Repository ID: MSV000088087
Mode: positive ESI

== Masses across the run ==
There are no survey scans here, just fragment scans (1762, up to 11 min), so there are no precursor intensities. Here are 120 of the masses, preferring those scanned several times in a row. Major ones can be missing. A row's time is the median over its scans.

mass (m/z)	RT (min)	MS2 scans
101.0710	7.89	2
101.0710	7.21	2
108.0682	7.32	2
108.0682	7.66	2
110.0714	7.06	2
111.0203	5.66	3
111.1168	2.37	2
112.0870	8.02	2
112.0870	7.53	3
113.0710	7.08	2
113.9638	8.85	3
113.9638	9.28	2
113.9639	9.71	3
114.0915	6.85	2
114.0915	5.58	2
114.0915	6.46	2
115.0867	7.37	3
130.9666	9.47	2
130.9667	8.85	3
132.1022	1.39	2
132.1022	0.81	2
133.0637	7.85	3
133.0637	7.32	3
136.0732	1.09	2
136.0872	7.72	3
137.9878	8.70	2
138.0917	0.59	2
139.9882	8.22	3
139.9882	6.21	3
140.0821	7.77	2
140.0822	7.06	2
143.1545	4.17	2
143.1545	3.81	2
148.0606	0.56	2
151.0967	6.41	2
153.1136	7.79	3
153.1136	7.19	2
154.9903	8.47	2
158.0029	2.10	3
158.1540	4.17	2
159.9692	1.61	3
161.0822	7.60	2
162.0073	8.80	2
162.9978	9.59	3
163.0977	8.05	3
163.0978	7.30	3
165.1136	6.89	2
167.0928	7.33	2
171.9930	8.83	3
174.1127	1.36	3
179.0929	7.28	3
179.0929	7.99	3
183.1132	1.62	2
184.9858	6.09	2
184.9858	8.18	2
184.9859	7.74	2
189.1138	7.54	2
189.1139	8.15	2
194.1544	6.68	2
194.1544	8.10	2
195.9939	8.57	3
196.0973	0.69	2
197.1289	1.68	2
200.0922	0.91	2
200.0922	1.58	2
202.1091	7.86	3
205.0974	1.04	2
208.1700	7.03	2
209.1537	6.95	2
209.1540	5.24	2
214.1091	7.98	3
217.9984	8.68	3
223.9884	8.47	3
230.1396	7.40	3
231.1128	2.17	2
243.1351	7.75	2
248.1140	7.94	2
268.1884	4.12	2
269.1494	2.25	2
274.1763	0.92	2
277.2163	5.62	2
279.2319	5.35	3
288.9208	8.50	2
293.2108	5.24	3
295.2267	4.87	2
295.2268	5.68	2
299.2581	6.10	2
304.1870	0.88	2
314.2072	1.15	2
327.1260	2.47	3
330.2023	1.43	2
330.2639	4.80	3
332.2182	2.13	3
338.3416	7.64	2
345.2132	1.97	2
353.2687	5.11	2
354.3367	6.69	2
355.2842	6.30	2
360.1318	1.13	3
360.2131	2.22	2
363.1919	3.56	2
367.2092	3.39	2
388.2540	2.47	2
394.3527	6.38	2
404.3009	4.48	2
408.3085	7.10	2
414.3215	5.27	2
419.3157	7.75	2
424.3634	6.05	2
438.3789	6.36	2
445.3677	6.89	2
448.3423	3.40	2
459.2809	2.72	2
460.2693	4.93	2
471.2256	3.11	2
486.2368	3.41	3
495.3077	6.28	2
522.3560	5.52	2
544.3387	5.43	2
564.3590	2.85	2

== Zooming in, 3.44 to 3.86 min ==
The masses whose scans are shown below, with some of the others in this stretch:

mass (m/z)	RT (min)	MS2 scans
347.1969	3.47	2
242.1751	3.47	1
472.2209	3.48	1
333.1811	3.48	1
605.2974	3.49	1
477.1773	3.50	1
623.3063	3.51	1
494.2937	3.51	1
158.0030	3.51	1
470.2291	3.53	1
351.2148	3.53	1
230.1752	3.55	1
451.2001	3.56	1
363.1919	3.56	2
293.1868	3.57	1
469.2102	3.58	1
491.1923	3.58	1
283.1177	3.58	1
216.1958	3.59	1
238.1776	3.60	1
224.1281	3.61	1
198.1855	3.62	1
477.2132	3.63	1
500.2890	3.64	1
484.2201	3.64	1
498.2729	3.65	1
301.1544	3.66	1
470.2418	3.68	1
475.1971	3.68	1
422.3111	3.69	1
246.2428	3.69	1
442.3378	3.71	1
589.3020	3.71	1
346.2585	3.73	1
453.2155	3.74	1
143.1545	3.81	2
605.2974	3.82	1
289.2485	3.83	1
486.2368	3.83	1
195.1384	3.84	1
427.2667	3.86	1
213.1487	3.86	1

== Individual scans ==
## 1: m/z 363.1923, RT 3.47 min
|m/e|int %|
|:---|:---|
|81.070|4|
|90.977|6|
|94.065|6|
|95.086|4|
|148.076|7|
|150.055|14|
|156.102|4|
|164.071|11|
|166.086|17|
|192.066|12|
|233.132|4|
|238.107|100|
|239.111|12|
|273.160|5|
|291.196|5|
Tentative composition C19H27N2O5+.
Assigned peaks: 291.196 C18H27O3+ (loss of CN2O2) | 273.160 C16H21N2O2+ (loss of C3H6O3) | 238.107 C12H16NO4+ (loss of C7H11NO) | 233.132 C18H17+ | 192.066 C10H10NO3+ (loss of C9H17NO2) | 166.086 C9H12NO2+ (loss of C10H15NO3) | 164.071 C9H10NO2+ (loss of C10H17NO3) | 156.102 C8H14NO2+ | 150.055 C8H8NO2+ | 148.076 C9H10NO+ | 95.086 C7H11+ | 94.065 C6H8N+ | 81.070 C6H9+

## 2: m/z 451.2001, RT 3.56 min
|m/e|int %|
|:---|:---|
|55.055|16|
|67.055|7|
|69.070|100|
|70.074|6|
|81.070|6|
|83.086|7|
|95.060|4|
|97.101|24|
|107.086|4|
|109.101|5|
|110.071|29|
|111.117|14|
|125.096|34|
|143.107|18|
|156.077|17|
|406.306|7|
Tentative composition C20H35O9S+. This ion alone may not settle the call.
Assigned peaks: 143.107 C8H15O2+ | 125.096 C8H13O+ | 111.117 C8H15+ | 109.101 C8H13+ | 107.086 C8H11+ | 97.101 C7H13+ | 83.086 C6H11+ | 81.070 C6H9+ | 69.070 C5H9+ | 67.055 C5H7+ | 55.055 C4H7+

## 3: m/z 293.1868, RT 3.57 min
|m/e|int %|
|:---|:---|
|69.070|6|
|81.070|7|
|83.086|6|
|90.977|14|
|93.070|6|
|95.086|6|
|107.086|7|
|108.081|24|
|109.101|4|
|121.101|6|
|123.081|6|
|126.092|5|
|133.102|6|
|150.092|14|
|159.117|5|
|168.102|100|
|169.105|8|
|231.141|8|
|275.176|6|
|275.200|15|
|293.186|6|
Ion formula C16H25N2O3+; adduct and structure open. This scan alone may not settle the call.
Assigned peaks: 293.186 C16H25N2O3+ (precursor) | 275.176 C16H23N2O2+ (loss of H2O) | 168.102 C9H14NO2+ (loss of C7H11NO) | 159.117 C12H15+ (loss of C4H10N2O3) | 150.092 C9H12NO+ (loss of C7H13NO2) | 133.102 C10H13+ (loss of C6H12N2O3) | 126.092 C7H12NO+ (loss of C9H13NO2) | 123.081 C8H11O+ (loss of C8H14N2O2) | 121.101 C9H13+ (loss of C7H12N2O3) | 109.101 C8H13+ (loss of C8H12N2O3) | 108.081 C7H10N+ (loss of C9H15NO3) | 107.086 C8H11+ (loss of C8H14N2O3) | 95.086 C7H11+ (loss of C9H14N2O3) | 93.070 C7H9+ | 83.086 C6H11+ | 81.070 C6H9+ | 69.070 C5H9+

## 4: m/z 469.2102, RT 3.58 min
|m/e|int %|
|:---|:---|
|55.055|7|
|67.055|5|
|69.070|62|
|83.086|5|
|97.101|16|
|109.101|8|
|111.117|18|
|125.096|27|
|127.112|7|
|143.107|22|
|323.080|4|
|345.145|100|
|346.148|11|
Tentative composition C20H37O10S+. This ion alone may not settle the call.
Assigned peaks: 323.080 C12H19O8S+ (loss of C8H18O2) | 143.107 C8H15O2+ | 127.112 C8H15O+ | 125.096 C8H13O+ | 111.117 C8H15+ | 109.101 C8H13+ | 97.101 C7H13+ | 83.086 C6H11+ | 69.070 C5H9+ | 67.055 C5H7+ | 55.055 C4H7+

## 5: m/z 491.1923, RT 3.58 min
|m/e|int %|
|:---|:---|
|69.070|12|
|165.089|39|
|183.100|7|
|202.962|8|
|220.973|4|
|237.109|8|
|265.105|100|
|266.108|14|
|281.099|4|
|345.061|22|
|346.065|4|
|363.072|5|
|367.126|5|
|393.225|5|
Tentative composition C20H36NaO10S+.
Assigned peaks: 393.225 C20H34NaO6+ (loss of H2O4S) | 363.072 C12H20NaO9S+ (loss of C8H16O) | 345.061 C12H18NaO8S+ (loss of C8H18O2) | 281.099 C12H18NaO6+ | 237.109 C11H18NaO4+ | 220.973 C4H6NaO7S+ | 202.962 C4H4NaO6S+ | 183.100 C8H16NaO3+ | 165.089 C8H14NaO2+ | 69.070 C5H9+

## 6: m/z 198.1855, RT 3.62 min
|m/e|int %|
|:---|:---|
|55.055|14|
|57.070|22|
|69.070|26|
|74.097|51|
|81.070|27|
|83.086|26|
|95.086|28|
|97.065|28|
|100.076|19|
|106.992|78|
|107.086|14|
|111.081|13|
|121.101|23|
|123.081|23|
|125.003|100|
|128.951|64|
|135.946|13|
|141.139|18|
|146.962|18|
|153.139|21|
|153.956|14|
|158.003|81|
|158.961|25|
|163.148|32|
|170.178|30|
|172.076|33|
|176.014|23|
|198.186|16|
Ion formula C12H24NO+; adduct and structure open. This scan alone may not settle the call. Much of the strong signal is not assigned to this ion.

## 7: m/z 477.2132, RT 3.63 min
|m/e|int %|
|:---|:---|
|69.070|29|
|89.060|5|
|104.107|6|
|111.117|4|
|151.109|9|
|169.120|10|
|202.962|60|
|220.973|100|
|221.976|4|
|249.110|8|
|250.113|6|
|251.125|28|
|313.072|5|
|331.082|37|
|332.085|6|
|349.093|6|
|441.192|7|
C20H38NaO9S+; most likely C20H38O9S as [M+Na]+. No structure assigned.
Assigned peaks: 349.093 C12H22NaO8S+ (loss of C8H16O) | 331.082 C12H20NaO7S+ (loss of C8H18O2) | 251.125 C12H20NaO4+ | 220.973 C4H6NaO7S+ | 202.962 C4H4NaO6S+ | 169.120 C8H18NaO2+ | 151.109 C8H16NaO+ | 111.117 C8H15+ | 89.060 C4H9O2+ | 69.070 C5H9+

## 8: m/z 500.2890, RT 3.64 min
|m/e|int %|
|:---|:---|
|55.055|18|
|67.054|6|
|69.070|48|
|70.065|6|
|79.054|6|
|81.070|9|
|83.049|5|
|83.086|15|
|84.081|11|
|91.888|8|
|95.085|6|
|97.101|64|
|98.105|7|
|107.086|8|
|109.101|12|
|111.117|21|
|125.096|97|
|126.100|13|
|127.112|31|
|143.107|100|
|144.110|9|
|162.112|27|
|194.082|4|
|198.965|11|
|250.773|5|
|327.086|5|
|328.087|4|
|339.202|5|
Fragments with one fitting formula: 162.112 C7H16NO3+, 143.107 C8H15O2+, 127.112 C8H15O+, 125.096 C8H13O+, 111.117 C8H15+, 109.101 C8H13+, 107.086 C8H11+, 97.101 C7H13+, 95.085 C7H11+, 84.081 C5H10N+, 83.086 C6H11+, 81.070 C6H9+, 79.054 C6H7+, 70.065 C4H8N+, 69.070 C5H9+, 67.054 C5H7+, 55.055 C4H7+. Formula candidates: C22H46NO9S+, score 0.20.

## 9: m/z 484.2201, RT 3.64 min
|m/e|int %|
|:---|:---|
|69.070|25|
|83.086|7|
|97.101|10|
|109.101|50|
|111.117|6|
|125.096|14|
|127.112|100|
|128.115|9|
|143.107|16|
Fragments with one fitting formula: 143.107 C8H15O2+, 127.112 C8H15O+, 125.096 C8H13O+, 111.117 C8H15+, 109.101 C8H13+, 97.101 C7H13+, 83.086 C6H11+, 69.070 C5H9+.

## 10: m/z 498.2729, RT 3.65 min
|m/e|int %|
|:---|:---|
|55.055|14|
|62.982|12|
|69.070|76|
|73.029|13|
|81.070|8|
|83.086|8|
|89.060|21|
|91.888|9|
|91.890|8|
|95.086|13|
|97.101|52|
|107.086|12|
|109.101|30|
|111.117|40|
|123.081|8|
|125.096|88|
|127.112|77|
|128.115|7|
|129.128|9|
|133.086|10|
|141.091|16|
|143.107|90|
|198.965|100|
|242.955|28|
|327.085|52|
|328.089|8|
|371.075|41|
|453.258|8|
Fragments with one fitting formula: 143.107 C8H15O2+, 141.091 C8H13O2+, 133.086 C6H13O3+, 129.128 C8H17O+, 127.112 C8H15O+, 125.096 C8H13O+, 123.081 C8H11O+, 111.117 C8H15+, 109.101 C8H13+, 107.086 C8H11+, 97.101 C7H13+, 95.086 C7H11+, 89.060 C4H9O2+, 83.086 C6H11+, 81.070 C6H9+, 73.029 C3H5O2+, 69.070 C5H9+, 55.055 C4H7+. Commonly read as 89.060 (polyethylene glycol unit), though other structures fit.

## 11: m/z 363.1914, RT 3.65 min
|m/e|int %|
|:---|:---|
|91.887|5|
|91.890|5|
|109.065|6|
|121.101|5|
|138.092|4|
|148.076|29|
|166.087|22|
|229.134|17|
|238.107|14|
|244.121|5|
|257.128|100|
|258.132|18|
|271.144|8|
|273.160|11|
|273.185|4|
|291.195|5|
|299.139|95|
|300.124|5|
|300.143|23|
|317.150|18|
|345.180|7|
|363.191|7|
C19H27N2O5+; most likely C19H26N2O5 as [M+H]+. No structure assigned. This scan alone may not settle the call.
Assigned peaks: 363.191 C19H27N2O5+ (precursor) | 345.180 C19H25N2O4+ (loss of H2O) | 317.150 C17H21N2O4+ (loss of C2H6O) | 299.139 C17H19N2O3+ | 291.195 C18H27O3+ (loss of CN2O2) | 273.185 C18H25O2+ (loss of CH2N2O3) | 273.160 C16H21N2O2+ (loss of C3H6O3) | 271.144 C16H19N2O2+ (loss of C3H8O3) | 257.128 C15H17N2O2+ (loss of C4H10O3) | 238.107 C12H16NO4+ (loss of C7H11NO) | 229.134 C14H17N2O+ (loss of C5H10O4) | 166.087 C9H12NO2+ (loss of C10H15NO3) | 148.076 C9H10NO+ | 138.092 C8H12NO+ | 121.101 C9H13+ | 109.065 C7H9O+

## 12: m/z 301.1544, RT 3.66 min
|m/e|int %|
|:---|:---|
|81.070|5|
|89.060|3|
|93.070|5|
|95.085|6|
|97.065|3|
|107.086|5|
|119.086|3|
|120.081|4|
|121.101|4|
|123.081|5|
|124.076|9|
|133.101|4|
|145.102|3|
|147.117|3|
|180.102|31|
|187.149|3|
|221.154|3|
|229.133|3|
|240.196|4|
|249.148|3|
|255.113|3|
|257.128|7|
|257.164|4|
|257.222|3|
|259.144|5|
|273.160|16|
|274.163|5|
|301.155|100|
Ion formula C17H21N2O3+; adduct and structure open. This scan alone may not settle the call.
Assigned peaks: 301.155 C17H21N2O3+ (precursor) | 273.160 C16H21N2O2+ (loss of CO) | 259.144 C15H19N2O2+ (loss of C2H2O) | 257.164 C16H21N2O+ (loss of CO2) | 257.128 C15H17N2O2+ (loss of C2H4O) | 255.113 C15H15N2O2+ (loss of C2H6O) | 229.133 C14H17N2O+ (loss of C3H4O2) | 187.149 C14H19+ (loss of C3H2N2O3) | 180.102 C10H14NO2+ (loss of C7H7NO) | 147.117 C11H15+ (loss of C6H6N2O3) | 145.102 C11H13+ (loss of C6H8N2O3) | 133.101 C10H13+ (loss of C7H8N2O3) | 124.076 C7H10NO+ (loss of C10H11NO2) | 123.081 C8H11O+ (loss of C9H10N2O2) | 121.101 C9H13+ (loss of C8H8N2O3) | 120.081 C8H10N+ (loss of C9H11NO3) | 119.086 C9H11+ (loss of C8H10N2O3) | 107.086 C8H11+ (loss of C9H10N2O3) | 97.065 C6H9O+ | 95.085 C7H11+ | 93.070 C7H9+ | 81.070 C6H9+

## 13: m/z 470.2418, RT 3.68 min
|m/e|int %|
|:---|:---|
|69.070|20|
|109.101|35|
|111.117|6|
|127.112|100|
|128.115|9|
Tentative composition C20H40NO9S+. This ion alone may not settle the call.
Assigned peaks: 127.112 C8H15O+ | 111.117 C8H15+ | 109.101 C8H13+ | 69.070 C5H9+

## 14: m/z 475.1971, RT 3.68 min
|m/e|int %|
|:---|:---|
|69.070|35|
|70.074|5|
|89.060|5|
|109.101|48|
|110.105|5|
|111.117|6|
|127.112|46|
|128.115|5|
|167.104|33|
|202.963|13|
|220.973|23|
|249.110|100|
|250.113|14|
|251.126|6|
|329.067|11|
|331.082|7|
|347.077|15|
Tentative composition C20H36NaO9S+.
Assigned peaks: 347.077 C12H20NaO8S+ (loss of C8H16O) | 331.082 C12H20NaO7S+ (loss of C8H16O2) | 329.067 C12H18NaO7S+ (loss of C8H18O2) | 251.126 C12H20NaO4+ | 249.110 C12H18NaO4+ | 220.973 C4H6NaO7S+ | 202.963 C4H4NaO6S+ | 167.104 C8H16NaO2+ | 127.112 C8H15O+ | 111.117 C8H15+ | 109.101 C8H13+ | 89.060 C4H9O2+ | 69.070 C5H9+

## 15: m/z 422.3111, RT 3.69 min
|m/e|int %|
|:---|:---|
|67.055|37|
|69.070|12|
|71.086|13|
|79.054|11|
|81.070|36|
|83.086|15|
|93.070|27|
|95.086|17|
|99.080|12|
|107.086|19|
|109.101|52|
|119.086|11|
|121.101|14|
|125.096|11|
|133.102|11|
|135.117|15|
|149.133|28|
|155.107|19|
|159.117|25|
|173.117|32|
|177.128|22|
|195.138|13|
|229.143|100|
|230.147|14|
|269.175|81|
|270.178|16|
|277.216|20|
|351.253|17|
Probably MG 18:1;O3, C21H40O7, as [M+NH4]+.
Assigned peaks: 351.253 C21H35O4+ | 277.216 C18H29O2+ | 229.143 C12H21O4+ | 195.138 C12H19O2+ | 177.128 C12H17O+ | 173.117 C9H17O3+ | 159.117 C12H15+ | 155.107 C9H15O2+ | 149.133 C11H17+ | 135.117 C10H15+ | 133.102 C10H13+ | 125.096 C8H13O+ | 121.101 C9H13+ | 119.086 C9H11+ | 109.101 C8H13+ | 107.086 C8H11+ | 99.080 C6H11O+ | 95.086 C7H11+ | 93.070 C7H9+ | 83.086 C6H11+ | 81.070 C6H9+ | 79.054 C6H7+ | 71.086 C5H11+ | 69.070 C5H9+ | 67.055 C5H7+

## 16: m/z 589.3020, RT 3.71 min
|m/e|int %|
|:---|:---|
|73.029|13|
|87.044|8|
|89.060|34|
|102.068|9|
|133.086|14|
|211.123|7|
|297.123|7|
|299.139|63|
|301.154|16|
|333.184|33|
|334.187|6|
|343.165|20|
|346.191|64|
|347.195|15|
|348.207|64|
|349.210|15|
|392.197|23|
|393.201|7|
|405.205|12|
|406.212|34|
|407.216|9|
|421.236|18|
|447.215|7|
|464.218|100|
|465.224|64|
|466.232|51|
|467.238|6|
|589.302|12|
C33H41N4O6+; most likely C33H40N4O6 as [M+H]+. No structure assigned.
Assigned peaks: 589.302 C33H41N4O6+ (precursor) | 464.218 C26H30N3O5+ (loss of C7H11NO) | 421.236 C25H31N3O3+• | 406.212 C24H28N3O3+ (loss of C9H13NO3) | 405.205 C24H27N3O3+• | 392.197 C23H26N3O3+ (loss of C10H15NO3) | 348.207 C22H26N3O+ | 346.191 C22H24N3O+ | 343.165 C19H23N2O4+ | 333.184 C21H23N3O+• | 301.154 C17H21N2O3+ | 299.139 C17H19N2O3+ | 297.123 C17H17N2O3+ | 211.123 C14H15N2+ | 87.044 C4H7O2+ | 73.029 C3H5O2+
Ranked candidates for C33H40N4O6 [M+H]+: CC=C1C(=CC2=NC(=Cc3[nH]c(CC4NC(=O)C(CC)=C4C)c(C)c3CCC(=O)O)C(CCC(=O)O)=C2C)NC(=O)C1C (in silico) 10% | none of these 90%

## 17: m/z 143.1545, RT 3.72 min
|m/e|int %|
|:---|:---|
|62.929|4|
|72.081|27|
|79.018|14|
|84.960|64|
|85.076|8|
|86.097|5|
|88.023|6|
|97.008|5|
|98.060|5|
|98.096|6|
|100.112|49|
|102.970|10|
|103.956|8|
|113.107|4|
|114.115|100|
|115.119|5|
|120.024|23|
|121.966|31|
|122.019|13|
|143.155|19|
C8H19N2+; most likely C8H18N2 as [M+H]+. No structure assigned.
Assigned peaks: 143.155 C8H19N2+ (precursor) | 113.107 C6H13N2+ (loss of C2H6) | 100.112 C6H14N+ (loss of C2H5N) | 98.096 C6H12N+ (loss of C2H7N) | 86.097 C5H12N+ (loss of C3H7N) | 85.076 C4H9N2+ (loss of C4H10) | 72.081 C4H10N+ (loss of C4H9N)

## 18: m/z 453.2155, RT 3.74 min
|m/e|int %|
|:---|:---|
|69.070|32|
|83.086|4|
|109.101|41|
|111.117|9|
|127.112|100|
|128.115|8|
Tentative composition C20H37O9S+. This ion alone may not settle the call.
Assigned peaks: 127.112 C8H15O+ | 111.117 C8H15+ | 109.101 C8H13+ | 83.086 C6H11+ | 69.070 C5H9+

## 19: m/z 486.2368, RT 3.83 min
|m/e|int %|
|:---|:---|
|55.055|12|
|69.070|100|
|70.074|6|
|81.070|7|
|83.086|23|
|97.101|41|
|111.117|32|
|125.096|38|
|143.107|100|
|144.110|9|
Fragments with one fitting formula: 143.107 C8H15O2+, 125.096 C8H13O+, 111.117 C8H15+, 97.101 C7H13+, 83.086 C6H11+, 81.070 C6H9+, 69.070 C5H9+, 55.055 C4H7+. Formula candidates: C20H40NO10S+, score 0.22.

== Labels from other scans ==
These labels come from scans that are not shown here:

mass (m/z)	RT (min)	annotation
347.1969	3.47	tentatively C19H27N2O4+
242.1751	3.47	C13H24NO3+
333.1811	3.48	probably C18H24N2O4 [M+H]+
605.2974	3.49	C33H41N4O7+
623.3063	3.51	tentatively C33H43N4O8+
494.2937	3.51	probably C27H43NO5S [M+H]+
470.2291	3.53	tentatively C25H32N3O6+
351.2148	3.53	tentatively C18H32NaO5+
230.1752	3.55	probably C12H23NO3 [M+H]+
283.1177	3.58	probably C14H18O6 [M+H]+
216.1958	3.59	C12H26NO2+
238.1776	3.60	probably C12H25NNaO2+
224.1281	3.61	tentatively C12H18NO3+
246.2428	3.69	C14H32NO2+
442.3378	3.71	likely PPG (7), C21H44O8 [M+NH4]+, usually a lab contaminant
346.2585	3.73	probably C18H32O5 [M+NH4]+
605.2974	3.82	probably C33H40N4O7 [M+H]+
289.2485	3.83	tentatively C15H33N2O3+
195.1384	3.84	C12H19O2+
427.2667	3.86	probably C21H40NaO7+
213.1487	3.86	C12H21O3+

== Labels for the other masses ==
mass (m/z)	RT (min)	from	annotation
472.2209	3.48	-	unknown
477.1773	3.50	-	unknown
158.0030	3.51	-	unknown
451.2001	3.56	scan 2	tentatively C20H35O9S+
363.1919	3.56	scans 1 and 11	probably C19H26N2O5 [M+H]+
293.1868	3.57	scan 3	probably C16H25N2O3+
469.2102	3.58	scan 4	tentatively C20H37O10S+
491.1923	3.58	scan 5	tentatively C20H36NaO10S+
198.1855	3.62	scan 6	probably C12H24NO+ (the spectrum may be mixed)
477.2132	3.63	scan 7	probably C20H38O9S [M+Na]+
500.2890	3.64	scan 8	unknown
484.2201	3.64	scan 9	unknown
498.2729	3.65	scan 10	unknown
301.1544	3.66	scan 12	probably C17H21N2O3+
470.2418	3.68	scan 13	tentatively C20H40NO9S+
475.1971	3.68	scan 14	tentatively C20H36NaO9S+
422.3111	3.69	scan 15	likely MG 18:1;O3, C21H40O7 [M+NH4]+
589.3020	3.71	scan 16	probably C33H40N4O6 [M+H]+
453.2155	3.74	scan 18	tentatively C20H37O9S+
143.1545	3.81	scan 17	probably C8H18N2 [M+H]+
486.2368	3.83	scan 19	unknown